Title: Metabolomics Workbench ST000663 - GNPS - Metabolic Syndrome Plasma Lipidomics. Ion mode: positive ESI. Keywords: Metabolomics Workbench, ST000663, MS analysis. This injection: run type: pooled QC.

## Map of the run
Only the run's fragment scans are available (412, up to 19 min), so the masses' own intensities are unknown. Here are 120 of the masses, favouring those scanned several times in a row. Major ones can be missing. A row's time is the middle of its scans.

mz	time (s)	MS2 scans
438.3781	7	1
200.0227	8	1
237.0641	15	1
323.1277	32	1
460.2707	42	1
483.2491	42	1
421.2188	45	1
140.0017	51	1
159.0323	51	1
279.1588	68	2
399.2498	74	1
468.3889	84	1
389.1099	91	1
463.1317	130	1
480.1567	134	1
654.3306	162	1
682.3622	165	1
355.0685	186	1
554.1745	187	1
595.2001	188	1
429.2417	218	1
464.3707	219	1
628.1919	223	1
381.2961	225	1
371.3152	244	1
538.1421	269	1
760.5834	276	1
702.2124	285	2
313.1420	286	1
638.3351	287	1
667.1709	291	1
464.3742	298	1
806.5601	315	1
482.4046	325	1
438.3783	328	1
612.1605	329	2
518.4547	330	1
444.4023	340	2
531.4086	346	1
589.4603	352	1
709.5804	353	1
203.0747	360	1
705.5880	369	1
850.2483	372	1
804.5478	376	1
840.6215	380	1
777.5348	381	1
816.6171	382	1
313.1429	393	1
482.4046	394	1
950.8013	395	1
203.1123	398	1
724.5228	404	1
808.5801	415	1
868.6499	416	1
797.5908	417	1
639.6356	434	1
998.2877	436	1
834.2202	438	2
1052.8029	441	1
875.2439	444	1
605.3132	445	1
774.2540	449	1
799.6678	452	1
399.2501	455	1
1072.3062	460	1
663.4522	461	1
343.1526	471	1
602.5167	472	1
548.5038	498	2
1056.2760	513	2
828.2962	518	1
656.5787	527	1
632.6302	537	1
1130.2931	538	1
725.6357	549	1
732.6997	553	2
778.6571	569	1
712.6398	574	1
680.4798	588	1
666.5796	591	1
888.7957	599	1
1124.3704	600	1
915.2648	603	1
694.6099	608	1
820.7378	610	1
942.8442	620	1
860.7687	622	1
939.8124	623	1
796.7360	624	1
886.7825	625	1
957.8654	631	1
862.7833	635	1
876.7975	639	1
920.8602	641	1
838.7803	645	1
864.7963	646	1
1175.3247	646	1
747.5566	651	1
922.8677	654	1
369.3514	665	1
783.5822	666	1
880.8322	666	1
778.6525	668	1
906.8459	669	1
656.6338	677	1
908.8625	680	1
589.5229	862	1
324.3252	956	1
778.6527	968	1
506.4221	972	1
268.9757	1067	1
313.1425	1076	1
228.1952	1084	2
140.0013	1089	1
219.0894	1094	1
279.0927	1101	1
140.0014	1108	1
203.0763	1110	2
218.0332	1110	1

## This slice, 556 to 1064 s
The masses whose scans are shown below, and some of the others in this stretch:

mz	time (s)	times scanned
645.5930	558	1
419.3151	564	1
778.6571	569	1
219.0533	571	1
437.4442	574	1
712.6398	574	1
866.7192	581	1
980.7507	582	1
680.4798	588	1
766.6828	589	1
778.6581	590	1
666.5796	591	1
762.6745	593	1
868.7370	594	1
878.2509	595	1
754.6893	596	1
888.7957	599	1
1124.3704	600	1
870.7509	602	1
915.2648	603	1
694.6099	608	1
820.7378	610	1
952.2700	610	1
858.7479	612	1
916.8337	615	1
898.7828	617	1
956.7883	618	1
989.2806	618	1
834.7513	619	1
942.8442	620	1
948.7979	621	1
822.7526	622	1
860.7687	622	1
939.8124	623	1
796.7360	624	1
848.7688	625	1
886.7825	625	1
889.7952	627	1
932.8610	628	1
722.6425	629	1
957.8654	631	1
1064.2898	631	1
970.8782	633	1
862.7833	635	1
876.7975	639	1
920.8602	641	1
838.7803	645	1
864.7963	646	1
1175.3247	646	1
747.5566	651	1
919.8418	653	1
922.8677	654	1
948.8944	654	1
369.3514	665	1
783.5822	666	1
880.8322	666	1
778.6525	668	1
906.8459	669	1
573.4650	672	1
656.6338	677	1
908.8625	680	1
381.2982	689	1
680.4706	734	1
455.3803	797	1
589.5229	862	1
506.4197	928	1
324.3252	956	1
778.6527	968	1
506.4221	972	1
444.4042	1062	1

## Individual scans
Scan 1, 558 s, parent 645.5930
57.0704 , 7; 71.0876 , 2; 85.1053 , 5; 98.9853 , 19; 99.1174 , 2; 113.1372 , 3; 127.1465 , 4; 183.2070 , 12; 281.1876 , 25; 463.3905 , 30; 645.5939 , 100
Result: C39H82O4P+; most likely C39H81O4P as [M+H]+. No structure assigned. Confidence 0.91. Class: Organic phosphoric acids and derivatives. A better scan would help confirm this.
Peak assignments:
- 57.0704: C4H9+
- 99.1174: C7H15+
- 463.3905: C26H56O4P+ (loss of C13H26)
- 645.5939: C39H82O4P+ (precursor)
Ranked candidates for C39H81O4P [M+H]+:
- tritridecyl phosphate, CCCCCCCCCCCCCOP(=O)(OCCCCCCCCCCCCC)OCCCCCCCCCCCCC: 0.11
- tris(11-methyldodecyl) phosphate, CC(C)CCCCCCCCCCOP(=O)(OCCCCCCCCCCC(C)C)OCCCCCCCCCCC(C)C: 0.10
- tris(10,10-dimethylundecyl) phosphate, CC(C)(C)CCCCCCCCCOP(=O)(OCCCCCCCCCC(C)(C)C)OCCCCCCCCCC(C)(C)C: 0.10
- tris(2,3,3-trimethyldecan-2-yl) phosphate, CCCCCCCC(C)(C)C(C)(C)OP(=O)(OC(C)(C)C(C)(C)CCCCCCC)OC(C)(C)C(C)(C)CCCCCCC: 0.03
- other: 0.66

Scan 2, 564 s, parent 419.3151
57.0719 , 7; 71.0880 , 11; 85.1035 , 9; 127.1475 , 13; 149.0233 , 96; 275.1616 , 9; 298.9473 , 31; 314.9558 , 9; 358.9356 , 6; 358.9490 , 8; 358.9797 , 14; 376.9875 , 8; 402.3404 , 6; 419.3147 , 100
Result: C26H43O4+; most likely C26H42O4 as [M+H]+. No structure assigned. Confidence 0.83. Class: Benzene and substituted derivatives.
Peak assignments:
- 127.1475: C9H19+
- 149.0233: C8H5O3+
- 419.3147: C26H43O4+ (precursor)
Ranked candidates for C26H42O4 [M+H]+:
- Diisononyl phthalate, CC(C)CCCCCCOC(=O)c1ccccc1C(=O)OCCCCCCC(C)C: 0.14
- Octyl decyl phthalate, CCCCCCCCCCOC(=O)c1ccccc1C(=O)OCCCCCCCC: 0.06
- bis(4,5-dimethylheptyl) benzene-1,2-dicarboxylate, CCC(C)C(C)CCCOC(=O)c1ccccc1C(=O)OCCCC(C)C(C)CC: 0.04
- other: 0.76

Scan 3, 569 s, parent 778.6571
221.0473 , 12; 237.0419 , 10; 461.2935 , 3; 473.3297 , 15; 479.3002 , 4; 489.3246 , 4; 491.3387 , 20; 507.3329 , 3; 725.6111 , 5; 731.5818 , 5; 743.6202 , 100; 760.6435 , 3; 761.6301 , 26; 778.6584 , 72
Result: Mass differences fit NH3 to 761.6301, H2O + NH3 to 743.6202. Formula: undetermined. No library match.

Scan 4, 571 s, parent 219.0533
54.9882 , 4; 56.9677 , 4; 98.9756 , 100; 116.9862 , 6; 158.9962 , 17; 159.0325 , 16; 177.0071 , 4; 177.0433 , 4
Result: Likely metal adduct ion. Confidence 0.60.

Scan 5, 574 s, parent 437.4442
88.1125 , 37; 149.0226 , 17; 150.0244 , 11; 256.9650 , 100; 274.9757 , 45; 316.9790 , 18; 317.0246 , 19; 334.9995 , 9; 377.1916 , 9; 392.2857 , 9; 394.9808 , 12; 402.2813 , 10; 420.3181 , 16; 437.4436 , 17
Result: Low-mass fragments fit 88.1125 C5H14N+. Formula: undetermined. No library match.

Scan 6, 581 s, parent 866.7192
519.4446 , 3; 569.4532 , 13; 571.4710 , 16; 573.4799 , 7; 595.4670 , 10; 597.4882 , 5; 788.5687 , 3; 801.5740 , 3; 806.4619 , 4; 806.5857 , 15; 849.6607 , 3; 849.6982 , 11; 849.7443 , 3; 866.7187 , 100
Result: Ion formula C55H96NO6+; adduct and structure open. Confidence 0.99. Class: Glycerolipids.
Peak assignments:
- 569.4532: C37H61O4+
- 571.4710: C37H63O4+
- 595.4670: C39H63O4+
- 597.4882: C39H65O4+
- 849.6982: C55H93O6+ (loss of NH3)
- 866.7187: C55H96NO6+ (precursor)

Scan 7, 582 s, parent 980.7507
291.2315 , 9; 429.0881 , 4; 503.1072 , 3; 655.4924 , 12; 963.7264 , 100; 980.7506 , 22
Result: Tentative composition C58H103NNaO9+. Another ion of the same compound would help confirm this. Confidence 0.57.
Peak assignments:
- 291.2315: C19H31O2+
- 963.7264: C58H100NaO9+ (loss of NH3)
- 980.7506: C58H103NNaO9+ (precursor)

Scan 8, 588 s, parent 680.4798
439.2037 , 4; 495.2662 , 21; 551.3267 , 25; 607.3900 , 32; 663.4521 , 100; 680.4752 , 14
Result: [M+NH4]+ of C42H63O4P; probably Tris(2,4-di-tert-butylphenyl)phosphate, CC(C)(C)c1ccc(OP(=O)(Oc2ccc(C(C)(C)C)cc2C(C)(C)C)Oc2ccc(C(C)(C)C)cc2C(C)(C)C)c(C(C)(C)C)c1 or a near isomer. Confidence 0.78. Class: Organic phosphoric acids and derivatives.
Peak assignments:
- 439.2037: C26H32O4P+
- 495.2662: C30H40O4P+ (loss of C12H27N)
- 551.3267: C34H48O4P+ (loss of C8H19N)
- 607.3900: C38H56O4P+ (loss of C4H11N)
- 663.4521: C42H64O4P+ (loss of NH3)
- 680.4752: C42H67NO4P+ (precursor)
Ranked candidates for C42H63O4P [M+NH4]+:
- Tris(2,4-di-tert-butylphenyl)phosphate, CC(C)(C)c1ccc(OP(=O)(Oc2ccc(C(C)(C)C)cc2C(C)(C)C)Oc2ccc(C(C)(C)C)cc2C(C)(C)C)c(C(C)(C)C)c1: 0.36
- tris(3,5-ditert-butylphenyl) phosphate, CC(C)(C)c1cc(OP(=O)(Oc2cc(C(C)(C)C)cc(C(C)(C)C)c2)Oc2cc(C(C)(C)C)cc(C(C)(C)C)c2)cc(C(C)(C)C)c1: 0.04
- other: 0.60

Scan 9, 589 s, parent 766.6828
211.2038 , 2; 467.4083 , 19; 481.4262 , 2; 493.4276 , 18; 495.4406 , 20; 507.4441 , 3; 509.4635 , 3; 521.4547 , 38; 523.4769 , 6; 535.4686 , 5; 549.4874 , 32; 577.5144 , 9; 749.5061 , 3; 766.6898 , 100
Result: C47H92NO6+; most likely C47H88O6 as [M+NH4]+. No structure assigned. Confidence 0.99. Class: Glycerolipids.
Peak assignments:
- 211.2038: C14H27O+
- 467.4083: C29H55O4+
- 481.4262: C30H57O4+
- 493.4276: C31H57O4+
- 495.4406: C31H59O4+
- 521.4547: C33H61O4+
- 535.4686: C34H63O4+
- 549.4874: C35H65O4+
- 577.5144: C37H69O4+ (loss of C10H23NO2)
- 766.6898: C47H92NO6+ (precursor)

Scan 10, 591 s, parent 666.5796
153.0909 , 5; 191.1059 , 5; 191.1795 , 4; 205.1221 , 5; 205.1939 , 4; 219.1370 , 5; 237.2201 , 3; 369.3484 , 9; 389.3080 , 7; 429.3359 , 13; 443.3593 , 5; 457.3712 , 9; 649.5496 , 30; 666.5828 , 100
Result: C44H76NO3+; most likely C44H72O3 as [M+NH4]+. No structure assigned. Confidence 0.84.
Peak assignments:
- 153.0909: C9H13O2+
- 191.1059: C12H15O2+
- 191.1795: C14H23+
- 205.1221: C13H17O2+
- 205.1939: C15H25+
- 219.1370: C14H19O2+
- 237.2201: C16H29O+
- 369.3484: C27H45+
- 429.3359: C28H45O3+
- 649.5496: C44H73O3+ (loss of NH3)
- 666.5828: C44H76NO3+ (precursor)
Ranked candidates for C44H72O3 [M+NH4]+:
- CCCCCCCCCCCCCCCC(=O)Oc1cc2c(c(C)c1C)OC(C)(CCC=C(C)CCC=C(C)CCC=C(C)C)CC2 (in silico): 0.18
- other: 0.82

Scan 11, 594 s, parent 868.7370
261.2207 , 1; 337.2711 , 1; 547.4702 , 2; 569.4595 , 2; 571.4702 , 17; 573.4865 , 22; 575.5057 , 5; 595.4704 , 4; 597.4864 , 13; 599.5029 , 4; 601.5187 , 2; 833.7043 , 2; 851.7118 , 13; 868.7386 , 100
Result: Ion formula C55H98NO6+; adduct and structure open. Confidence 1.00. Class: Glycerolipids.
Peak assignments:
- 261.2207: C18H29O+
- 337.2711: C21H37O3+
- 547.4702: C35H63O4+
- 569.4595: C37H61O4+
- 571.4702: C37H63O4+
- 573.4865: C37H65O4+
- 595.4704: C39H63O4+
- 597.4864: C39H65O4+
- 599.5029: C39H67O4+
- 601.5187: C39H69O4+
- 833.7043: C55H93O5+ (loss of H2O + NH3)
- 851.7118: C55H95O6+ (loss of NH3)
- 868.7386: C55H98NO6+ (precursor)

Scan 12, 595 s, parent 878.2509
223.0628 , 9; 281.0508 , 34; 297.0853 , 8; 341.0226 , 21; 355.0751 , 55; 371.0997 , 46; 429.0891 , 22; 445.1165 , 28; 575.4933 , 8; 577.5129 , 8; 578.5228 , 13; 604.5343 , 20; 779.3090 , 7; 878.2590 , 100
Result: Likely siloxane background ion. Confidence 0.95.

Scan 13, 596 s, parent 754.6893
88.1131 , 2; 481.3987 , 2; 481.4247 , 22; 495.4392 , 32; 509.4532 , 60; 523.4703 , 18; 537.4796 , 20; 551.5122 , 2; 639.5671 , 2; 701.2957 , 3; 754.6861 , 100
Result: triacylglycerol; TG 43:0; C46H88O6; [M+NH4]+. Sum composition; the individual chains are not resolved.
Peak assignments:
- 481.4247: C30H57O4+
- 495.4392: C31H59O4+
- 509.4532: C32H61O4+
- 523.4703: C33H63O4+
- 754.6861: C46H92NO6+ (precursor)

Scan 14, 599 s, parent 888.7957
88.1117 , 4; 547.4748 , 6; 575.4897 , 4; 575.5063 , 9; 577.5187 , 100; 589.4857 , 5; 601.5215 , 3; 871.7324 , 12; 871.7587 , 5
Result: C56H106NO6+; most likely C56H102O6 as [M+NH4]+. No structure assigned. Confidence 0.89.
Peak assignments:
- 547.4748: C35H63O4+
- 575.5063: C37H67O4+
- 577.5187: C37H69O4+
- 589.4857: C37H65O5+

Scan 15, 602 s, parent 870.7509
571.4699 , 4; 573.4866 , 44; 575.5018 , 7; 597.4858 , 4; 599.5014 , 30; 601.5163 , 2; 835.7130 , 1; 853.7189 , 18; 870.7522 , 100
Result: Ion formula C55H100NO6+; adduct and structure open. Confidence 1.00. Class: Glycerolipids.
Peak assignments:
- 571.4699: C37H63O4+
- 573.4866: C37H65O4+
- 575.5018: C37H67O4+
- 597.4858: C39H65O4+
- 599.5014: C39H67O4+
- 870.7522: C55H100NO6+ (precursor)

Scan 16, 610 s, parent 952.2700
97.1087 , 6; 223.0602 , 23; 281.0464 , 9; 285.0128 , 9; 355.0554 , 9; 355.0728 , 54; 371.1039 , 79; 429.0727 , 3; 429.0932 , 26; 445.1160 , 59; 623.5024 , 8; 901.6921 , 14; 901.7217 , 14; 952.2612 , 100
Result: Likely siloxane background ion. Confidence 0.95.

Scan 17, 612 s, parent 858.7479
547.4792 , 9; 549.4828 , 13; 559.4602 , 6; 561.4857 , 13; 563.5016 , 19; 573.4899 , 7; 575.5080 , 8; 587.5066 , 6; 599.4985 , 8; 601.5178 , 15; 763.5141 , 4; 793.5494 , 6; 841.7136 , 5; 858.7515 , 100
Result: Ion formula C54H100NO6+; adduct and structure open. Confidence 1.00. Class: Glycerolipids.
Peak assignments:
- 549.4828: C35H65O4+
- 559.4602: C35H61NO4+•
- 561.4857: C36H65O4+
- 563.5016: C36H67O4+
- 573.4899: C37H65O4+
- 587.5066: C38H67O4+
- 599.4985: C39H67O4+
- 601.5178: C39H69O4+
- 858.7515: C54H100NO6+ (precursor)

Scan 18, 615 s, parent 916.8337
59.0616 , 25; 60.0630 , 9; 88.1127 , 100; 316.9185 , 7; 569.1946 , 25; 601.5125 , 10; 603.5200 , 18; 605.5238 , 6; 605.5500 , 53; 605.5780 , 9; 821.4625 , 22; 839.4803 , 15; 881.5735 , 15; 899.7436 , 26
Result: Tentative composition C58H110NO6+. Confidence 0.86. Class: Glycerolipids.
Peak assignments:
- 603.5200: C38H69NO4+•
- 605.5500: C39H73O4+

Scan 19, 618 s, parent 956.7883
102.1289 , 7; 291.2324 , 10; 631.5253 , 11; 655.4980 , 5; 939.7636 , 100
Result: C59H106NO8+; most likely C59H102O8 as [M+NH4]+. No structure assigned. Confidence 0.75.
Peak assignments:
- 291.2324: C19H31O2+
- 631.5253: C40H71O5+
- 939.7636: C59H103O8+ (loss of NH3)

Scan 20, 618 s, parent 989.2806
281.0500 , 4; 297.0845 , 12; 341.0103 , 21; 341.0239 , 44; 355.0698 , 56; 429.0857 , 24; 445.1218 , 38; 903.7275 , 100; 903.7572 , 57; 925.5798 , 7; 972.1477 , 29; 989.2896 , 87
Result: Likely siloxane background ion. A better scan would help confirm this. Confidence 0.93.

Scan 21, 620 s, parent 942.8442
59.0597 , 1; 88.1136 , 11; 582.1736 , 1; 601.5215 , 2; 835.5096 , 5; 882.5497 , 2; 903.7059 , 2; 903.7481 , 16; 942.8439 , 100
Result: Tentative composition C60H112NO6+.

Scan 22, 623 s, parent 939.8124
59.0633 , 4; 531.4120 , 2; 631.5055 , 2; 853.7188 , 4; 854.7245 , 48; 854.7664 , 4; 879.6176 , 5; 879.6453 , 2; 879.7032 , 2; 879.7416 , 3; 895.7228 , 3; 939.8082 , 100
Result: Tentative composition C59H107N2O6+. Another ion of the same compound would help confirm this. Confidence 0.76.
Peak assignments:
- 854.7245: C54H96NO6+ (loss of C5H11N)
- 879.7416: C57H99O6+ (loss of C2H8N2)
- 939.8082: C59H107N2O6+ (precursor)

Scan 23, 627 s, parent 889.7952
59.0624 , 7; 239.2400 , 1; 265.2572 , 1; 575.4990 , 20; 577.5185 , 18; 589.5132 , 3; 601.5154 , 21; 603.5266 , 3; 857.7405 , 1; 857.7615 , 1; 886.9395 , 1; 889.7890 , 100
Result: Ion formula C55H105N2O6+; adduct and structure open. Another ion of the same compound would help confirm this. Confidence 0.96.
Peak assignments:
- 577.5185: C37H69O4+
- 589.5132: C33H69N2O6+
- 603.5266: C34H71N2O6+
- 889.7890: C55H105N2O6+ (precursor)

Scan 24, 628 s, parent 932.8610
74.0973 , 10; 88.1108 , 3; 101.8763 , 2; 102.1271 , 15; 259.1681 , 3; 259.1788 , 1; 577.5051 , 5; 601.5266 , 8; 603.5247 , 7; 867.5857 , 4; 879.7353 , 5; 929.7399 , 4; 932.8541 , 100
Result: Ion formula C59H114NO6+; adduct and structure open. Confidence 1.00. Class: Glycerolipids.
Peak assignments:
- 259.1681: C17H23O2+
- 577.5051: C36H67NO4+•
- 603.5247: C38H69NO4+•
- 932.8541: C59H114NO6+ (precursor)

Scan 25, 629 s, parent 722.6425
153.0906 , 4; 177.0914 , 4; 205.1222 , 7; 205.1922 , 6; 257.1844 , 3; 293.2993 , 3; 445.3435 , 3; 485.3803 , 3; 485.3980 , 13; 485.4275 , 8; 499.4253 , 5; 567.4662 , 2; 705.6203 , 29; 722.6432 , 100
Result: Tentative composition C48H84NO3+. A better scan would help confirm this. Confidence 0.69.
Peak assignments:
- 153.0906: C9H13O2+
- 177.0914: C11H13O2+
- 205.1222: C13H17O2+
- 485.3980: C32H53O3+
- 705.6203: C48H81O3+ (loss of NH3)
- 722.6432: C48H84NO3+ (precursor)
Ranked candidates for C48H80O3 [M+NH4]+:
- CCCCCCCCCCCCCCCCCCCC(=O)Oc1cc2c(c(C)c1C)OC(C)(CCC=C(C)CCC=C(C)CCC=C(C)C)CC2 (in silico): 0.11
- other: 0.89

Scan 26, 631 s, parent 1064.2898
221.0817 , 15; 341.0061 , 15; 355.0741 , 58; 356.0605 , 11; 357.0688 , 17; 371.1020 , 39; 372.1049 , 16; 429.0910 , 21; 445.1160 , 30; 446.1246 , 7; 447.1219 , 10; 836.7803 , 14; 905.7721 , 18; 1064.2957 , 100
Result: Likely siloxane background ion. Confidence 0.95.

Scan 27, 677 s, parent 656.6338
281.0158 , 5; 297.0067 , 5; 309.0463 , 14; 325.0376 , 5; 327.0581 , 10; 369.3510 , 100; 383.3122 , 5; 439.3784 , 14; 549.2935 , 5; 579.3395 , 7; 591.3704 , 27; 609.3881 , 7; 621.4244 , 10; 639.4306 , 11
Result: [M+NH4]+ of CE 17:0, C44H78O2 (rule-based lipid annotation).
Peak assignments:
- 369.3510: C27H45+

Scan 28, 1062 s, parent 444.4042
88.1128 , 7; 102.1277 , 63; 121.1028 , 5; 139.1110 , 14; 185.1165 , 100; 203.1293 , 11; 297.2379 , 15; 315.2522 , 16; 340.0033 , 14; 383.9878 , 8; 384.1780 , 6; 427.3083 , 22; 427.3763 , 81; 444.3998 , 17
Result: Ion formula C26H54NO4+; adduct and structure open. Confidence 1.00. Class: Fatty Acyls.
Peak assignments:
- 139.1110: C9H15O+
- 185.1165: C10H17O3+
- 315.2522: C18H35O4+ (loss of C8H19N)
- 427.3763: C26H51O4+ (loss of NH3)
- 444.3998: C26H54NO4+ (precursor)

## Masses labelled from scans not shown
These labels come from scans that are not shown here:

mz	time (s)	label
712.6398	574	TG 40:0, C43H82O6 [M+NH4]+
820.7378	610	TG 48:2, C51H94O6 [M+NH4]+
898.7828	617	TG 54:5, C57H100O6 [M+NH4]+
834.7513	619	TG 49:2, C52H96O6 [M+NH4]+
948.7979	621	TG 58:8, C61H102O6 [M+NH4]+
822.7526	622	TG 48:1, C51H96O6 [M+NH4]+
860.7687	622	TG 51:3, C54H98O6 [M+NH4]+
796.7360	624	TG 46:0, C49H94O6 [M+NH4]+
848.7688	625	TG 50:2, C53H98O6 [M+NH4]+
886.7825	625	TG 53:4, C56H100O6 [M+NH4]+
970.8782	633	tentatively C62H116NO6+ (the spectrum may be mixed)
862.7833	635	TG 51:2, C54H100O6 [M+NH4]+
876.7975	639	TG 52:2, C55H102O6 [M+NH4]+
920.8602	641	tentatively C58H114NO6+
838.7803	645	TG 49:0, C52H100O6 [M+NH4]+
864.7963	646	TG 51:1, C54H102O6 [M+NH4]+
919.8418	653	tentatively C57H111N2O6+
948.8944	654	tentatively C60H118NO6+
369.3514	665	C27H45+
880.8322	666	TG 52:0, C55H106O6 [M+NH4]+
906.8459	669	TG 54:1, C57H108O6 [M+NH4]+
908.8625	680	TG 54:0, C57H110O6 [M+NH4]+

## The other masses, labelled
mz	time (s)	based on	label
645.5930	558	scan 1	probably C39H81O4P [M+H]+
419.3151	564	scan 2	probably C26H42O4 [M+H]+
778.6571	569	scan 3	unknown
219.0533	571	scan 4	probably a metal adduct ion
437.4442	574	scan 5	unknown
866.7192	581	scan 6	C55H96NO6+
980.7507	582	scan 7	tentatively C58H103NNaO9+
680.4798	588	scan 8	likely Tris(2,4-di-tert-butylphenyl)phosphate or an isomer, C42H63O4P [M+NH4]+, usually a lab contaminant
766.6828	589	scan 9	probably C47H88O6 [M+NH4]+
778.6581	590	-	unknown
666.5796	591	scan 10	probably C44H72O3 [M+NH4]+
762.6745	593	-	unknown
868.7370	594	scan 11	C55H98NO6+
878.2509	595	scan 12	probably a siloxane background ion
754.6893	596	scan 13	TG 43:0, C46H88O6 [M+NH4]+
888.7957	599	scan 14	probably C56H102O6 [M+NH4]+
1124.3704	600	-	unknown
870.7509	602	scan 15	C55H100NO6+
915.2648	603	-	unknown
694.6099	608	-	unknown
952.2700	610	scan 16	probably a siloxane background ion
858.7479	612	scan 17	C54H100NO6+
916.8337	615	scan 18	tentatively C58H110NO6+
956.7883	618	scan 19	probably C59H102O8 [M+NH4]+
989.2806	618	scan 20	probably a siloxane background ion
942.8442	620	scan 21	tentatively C60H112NO6+
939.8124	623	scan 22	tentatively C59H107N2O6+
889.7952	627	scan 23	probably C55H105N2O6+
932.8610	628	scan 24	C59H114NO6+
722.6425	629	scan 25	tentatively C48H84NO3+
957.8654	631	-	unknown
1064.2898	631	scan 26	probably a siloxane background ion
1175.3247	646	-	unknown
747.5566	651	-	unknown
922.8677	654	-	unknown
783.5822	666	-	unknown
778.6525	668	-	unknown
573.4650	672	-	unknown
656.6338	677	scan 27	CE 17:0, C44H78O2 [M+NH4]+
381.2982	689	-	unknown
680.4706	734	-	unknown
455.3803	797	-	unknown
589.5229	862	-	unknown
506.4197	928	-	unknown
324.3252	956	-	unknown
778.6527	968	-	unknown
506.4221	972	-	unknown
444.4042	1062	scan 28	C26H54NO4+